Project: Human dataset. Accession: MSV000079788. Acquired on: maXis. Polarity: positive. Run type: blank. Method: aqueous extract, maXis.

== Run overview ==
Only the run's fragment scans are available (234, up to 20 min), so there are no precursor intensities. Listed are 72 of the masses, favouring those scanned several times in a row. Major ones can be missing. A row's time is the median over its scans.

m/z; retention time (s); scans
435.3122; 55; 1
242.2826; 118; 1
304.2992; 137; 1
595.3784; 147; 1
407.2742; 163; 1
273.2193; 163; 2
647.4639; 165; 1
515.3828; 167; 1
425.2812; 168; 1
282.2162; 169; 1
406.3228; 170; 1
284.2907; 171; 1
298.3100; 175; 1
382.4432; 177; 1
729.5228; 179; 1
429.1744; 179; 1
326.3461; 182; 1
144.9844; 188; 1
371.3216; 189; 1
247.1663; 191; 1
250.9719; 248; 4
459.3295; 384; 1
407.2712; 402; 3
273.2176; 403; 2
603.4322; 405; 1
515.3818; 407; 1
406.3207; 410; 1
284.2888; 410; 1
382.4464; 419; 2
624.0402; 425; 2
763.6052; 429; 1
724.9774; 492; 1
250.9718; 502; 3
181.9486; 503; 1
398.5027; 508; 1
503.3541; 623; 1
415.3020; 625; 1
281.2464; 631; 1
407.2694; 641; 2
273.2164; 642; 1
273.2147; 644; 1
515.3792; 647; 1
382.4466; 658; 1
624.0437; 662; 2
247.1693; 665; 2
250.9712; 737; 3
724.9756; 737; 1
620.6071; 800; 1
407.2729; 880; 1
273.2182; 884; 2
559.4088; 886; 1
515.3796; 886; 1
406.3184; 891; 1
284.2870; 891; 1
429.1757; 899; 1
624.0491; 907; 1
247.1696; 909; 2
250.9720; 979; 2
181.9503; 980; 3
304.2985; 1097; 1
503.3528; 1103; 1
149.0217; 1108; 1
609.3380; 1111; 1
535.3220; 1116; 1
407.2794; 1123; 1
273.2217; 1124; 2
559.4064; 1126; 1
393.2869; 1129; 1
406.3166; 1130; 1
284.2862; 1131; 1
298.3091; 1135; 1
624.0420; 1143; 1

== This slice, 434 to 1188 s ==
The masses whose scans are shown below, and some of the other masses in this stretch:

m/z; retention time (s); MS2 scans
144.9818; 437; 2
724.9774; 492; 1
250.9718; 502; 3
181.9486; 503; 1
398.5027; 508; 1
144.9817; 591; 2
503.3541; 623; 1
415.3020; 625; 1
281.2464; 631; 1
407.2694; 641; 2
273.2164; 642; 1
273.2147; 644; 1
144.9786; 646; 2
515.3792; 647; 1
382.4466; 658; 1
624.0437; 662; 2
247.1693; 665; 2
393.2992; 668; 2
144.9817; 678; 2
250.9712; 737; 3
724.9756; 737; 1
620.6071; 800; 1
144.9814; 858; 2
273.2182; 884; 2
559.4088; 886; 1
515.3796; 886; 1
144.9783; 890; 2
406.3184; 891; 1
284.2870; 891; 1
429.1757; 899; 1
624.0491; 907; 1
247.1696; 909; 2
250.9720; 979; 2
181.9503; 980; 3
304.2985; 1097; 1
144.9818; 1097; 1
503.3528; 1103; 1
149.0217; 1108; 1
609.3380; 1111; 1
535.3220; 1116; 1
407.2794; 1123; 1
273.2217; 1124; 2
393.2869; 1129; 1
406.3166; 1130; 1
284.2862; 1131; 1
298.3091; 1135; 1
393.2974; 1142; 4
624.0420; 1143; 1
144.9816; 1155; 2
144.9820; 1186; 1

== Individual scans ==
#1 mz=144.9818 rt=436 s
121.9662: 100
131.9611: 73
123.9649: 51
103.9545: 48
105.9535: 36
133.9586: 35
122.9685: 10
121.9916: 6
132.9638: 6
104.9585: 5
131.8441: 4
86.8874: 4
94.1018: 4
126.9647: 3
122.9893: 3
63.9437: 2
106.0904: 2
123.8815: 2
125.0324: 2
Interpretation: Likely inorganic or metal-containing ion. Confidence 0.80.

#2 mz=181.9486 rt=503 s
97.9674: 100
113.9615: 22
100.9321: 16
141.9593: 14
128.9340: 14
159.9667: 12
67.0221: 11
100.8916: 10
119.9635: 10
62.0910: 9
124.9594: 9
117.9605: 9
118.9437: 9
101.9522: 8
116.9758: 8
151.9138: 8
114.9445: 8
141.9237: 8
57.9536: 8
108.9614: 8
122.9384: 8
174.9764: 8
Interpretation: Likely inorganic or metal-containing ion. A better scan would help confirm this. Confidence 0.68.

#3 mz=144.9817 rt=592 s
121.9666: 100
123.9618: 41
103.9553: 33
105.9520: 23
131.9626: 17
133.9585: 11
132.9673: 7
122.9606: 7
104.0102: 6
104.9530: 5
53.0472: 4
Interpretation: Likely inorganic or metal-containing ion. Confidence 0.80.

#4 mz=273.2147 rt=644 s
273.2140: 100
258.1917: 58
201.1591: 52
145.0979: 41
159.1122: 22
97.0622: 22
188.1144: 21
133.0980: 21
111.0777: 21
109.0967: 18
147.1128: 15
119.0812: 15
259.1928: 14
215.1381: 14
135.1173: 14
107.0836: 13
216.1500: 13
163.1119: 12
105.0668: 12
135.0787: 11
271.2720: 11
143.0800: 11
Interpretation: Ranked ion formulas (unconfirmed): C14H29N2O3+ 0.69. Top candidate: [M+H]+ of C14H28N2O3. If C14H29N2O3+: peaks explained: 215.1381 C10H19N2O3+, 201.1591 C10H21N2O2+, 163.1119 C11H15O+, 159.1122 C7H15N2O2+, 147.1128 C6H15N2O2+, 145.0979 C6H13N2O2+, 143.0800 C6H11N2O2+, 135.1173 C10H15+, 135.0787 C9H11O+, 133.0980 C5H13N2O2+, 119.0812 C4H11N2O2+, 105.0668 C3H9N2O2+. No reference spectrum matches.

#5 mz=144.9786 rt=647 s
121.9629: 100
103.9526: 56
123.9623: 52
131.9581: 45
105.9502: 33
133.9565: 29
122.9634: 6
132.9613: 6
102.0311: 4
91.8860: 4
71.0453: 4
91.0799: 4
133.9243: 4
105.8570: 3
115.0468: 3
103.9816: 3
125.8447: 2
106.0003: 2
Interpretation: Likely inorganic or metal-containing ion. Confidence 0.80.

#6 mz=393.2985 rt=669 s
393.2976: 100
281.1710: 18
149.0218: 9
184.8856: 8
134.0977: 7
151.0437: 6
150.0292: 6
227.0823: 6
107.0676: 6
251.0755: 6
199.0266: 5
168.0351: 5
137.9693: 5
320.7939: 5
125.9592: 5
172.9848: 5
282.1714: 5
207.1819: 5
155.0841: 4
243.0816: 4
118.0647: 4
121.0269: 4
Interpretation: Tentative composition C22H42NaO4+. The call may need more than this one scan.

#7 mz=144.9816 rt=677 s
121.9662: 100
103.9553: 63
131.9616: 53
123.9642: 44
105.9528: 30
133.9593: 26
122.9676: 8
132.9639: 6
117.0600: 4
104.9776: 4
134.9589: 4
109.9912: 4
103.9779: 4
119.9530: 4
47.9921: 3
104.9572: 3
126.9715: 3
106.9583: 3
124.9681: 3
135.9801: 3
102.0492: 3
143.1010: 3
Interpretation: Likely inorganic or metal-containing ion. Confidence 0.80.

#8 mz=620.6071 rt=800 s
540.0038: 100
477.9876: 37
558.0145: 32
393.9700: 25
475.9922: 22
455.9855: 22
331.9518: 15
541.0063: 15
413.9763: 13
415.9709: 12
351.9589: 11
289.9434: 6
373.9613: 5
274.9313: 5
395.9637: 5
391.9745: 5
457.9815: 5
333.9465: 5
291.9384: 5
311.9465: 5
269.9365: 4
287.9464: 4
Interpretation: Likely inorganic or metal-containing ion. Confidence 0.80.

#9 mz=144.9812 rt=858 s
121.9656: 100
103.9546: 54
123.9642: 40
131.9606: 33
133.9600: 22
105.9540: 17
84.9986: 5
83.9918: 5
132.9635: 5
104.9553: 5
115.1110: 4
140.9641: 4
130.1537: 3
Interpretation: Likely inorganic or metal-containing ion. Confidence 0.80.

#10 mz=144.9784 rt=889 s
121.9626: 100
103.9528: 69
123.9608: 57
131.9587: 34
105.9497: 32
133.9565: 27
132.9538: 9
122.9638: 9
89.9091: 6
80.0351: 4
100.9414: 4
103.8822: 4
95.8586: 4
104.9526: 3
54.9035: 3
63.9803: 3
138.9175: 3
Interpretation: Likely inorganic or metal-containing ion. Confidence 0.80.

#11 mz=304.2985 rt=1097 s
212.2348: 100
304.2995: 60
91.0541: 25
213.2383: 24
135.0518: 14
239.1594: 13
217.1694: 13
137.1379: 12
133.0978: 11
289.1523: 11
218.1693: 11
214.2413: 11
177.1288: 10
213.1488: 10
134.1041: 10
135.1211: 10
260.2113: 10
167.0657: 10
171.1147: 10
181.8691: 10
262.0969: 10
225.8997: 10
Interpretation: Ion formula C21H38N+; adduct and structure open. Some main peaks are unassigned, so the spectrum may be mixed.

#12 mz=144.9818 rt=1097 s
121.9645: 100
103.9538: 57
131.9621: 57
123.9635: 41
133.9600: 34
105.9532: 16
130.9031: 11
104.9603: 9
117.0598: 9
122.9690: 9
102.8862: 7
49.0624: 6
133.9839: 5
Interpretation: Likely inorganic or metal-containing ion. Confidence 0.80.

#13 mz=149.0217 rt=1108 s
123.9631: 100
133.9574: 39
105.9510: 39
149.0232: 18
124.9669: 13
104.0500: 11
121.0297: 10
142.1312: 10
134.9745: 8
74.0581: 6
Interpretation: Likely inorganic or metal-containing ion. Confidence 0.80.

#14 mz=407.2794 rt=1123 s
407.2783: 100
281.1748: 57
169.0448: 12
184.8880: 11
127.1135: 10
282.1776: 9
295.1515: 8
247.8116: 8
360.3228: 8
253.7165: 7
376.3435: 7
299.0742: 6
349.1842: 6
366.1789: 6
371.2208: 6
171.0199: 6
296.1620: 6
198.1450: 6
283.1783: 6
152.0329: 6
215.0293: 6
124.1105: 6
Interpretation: Tentative composition C24H39O5+.

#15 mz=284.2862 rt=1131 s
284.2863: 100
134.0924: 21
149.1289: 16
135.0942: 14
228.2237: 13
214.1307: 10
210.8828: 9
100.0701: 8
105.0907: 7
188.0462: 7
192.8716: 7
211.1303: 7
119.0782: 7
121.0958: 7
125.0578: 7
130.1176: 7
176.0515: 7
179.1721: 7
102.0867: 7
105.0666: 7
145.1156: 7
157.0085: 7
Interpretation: Losses from the precursor: C4H8 to 228.2237. Formula: undetermined. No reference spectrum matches.

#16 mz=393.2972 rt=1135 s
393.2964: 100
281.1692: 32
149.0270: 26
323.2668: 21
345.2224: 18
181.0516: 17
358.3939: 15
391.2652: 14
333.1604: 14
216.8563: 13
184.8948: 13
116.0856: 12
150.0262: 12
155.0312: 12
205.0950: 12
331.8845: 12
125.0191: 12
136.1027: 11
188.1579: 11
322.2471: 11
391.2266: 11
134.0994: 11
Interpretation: Tentative composition C22H42NaO4+. The call may need more than this one scan. Some main peaks are unassigned, so the spectrum may be mixed.

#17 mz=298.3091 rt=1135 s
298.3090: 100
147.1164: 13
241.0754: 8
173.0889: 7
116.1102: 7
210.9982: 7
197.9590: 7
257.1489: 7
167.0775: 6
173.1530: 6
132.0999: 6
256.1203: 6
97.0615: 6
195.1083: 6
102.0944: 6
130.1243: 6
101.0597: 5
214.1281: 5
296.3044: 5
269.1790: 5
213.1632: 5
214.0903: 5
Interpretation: Tentative composition C19H40NO+.

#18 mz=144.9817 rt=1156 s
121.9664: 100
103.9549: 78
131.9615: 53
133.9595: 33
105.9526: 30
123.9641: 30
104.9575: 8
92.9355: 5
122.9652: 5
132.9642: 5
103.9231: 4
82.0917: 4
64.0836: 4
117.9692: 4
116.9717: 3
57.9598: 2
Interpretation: Likely inorganic or metal-containing ion. Confidence 0.80.

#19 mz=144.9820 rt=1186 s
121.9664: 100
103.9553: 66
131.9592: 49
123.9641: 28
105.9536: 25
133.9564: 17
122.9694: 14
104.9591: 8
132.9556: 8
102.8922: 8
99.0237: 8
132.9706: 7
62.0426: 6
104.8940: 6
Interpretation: Likely inorganic or metal-containing ion. Confidence 0.80.

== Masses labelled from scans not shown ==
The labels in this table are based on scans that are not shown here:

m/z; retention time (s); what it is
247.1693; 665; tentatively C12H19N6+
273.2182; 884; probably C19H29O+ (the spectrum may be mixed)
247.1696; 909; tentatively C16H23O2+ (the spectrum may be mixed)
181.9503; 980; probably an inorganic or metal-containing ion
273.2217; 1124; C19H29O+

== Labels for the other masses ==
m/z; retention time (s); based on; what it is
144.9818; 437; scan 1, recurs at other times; probably an inorganic or metal-containing ion (perhaps background, or a peak's tail)
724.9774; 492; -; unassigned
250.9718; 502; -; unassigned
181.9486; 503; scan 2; probably an inorganic or metal-containing ion
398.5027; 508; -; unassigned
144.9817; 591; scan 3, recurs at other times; probably an inorganic or metal-containing ion (perhaps background, or a peak's tail)
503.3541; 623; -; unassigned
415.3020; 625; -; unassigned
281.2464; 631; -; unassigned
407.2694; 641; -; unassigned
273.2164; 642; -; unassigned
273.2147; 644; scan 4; unassigned
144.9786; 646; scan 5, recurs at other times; probably an inorganic or metal-containing ion (perhaps background, or a peak's tail)
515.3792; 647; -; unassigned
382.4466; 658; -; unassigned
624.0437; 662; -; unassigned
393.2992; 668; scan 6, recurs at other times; tentatively C22H42NaO4+ (perhaps background, or a peak's tail)
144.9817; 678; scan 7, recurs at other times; probably an inorganic or metal-containing ion (perhaps background, or a peak's tail)
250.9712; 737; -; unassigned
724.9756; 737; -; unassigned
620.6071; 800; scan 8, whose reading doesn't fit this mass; unassigned
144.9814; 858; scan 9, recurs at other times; probably an inorganic or metal-containing ion (perhaps background, or a peak's tail)
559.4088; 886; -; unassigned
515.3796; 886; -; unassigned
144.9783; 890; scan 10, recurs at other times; probably an inorganic or metal-containing ion (perhaps background, or a peak's tail)
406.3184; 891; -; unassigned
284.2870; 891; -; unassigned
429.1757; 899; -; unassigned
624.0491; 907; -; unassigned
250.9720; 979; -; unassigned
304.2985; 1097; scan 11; probably C21H38N+ (the spectrum may be mixed)
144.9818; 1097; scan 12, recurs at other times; probably an inorganic or metal-containing ion (perhaps background, or a peak's tail)
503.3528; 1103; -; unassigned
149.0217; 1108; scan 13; probably an inorganic or metal-containing ion
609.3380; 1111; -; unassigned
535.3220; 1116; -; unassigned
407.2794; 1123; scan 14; tentatively C24H39O5+
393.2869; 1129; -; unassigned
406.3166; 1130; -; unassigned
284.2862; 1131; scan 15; unassigned
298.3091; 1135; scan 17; tentatively C19H40NO+
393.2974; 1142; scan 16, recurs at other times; tentatively C22H42NaO4+ (the spectrum may be mixed) (perhaps background, or a peak's tail)
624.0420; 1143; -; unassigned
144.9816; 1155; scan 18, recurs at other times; probably an inorganic or metal-containing ion (perhaps background, or a peak's tail)
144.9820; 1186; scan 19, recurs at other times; probably an inorganic or metal-containing ion (perhaps background, or a peak's tail)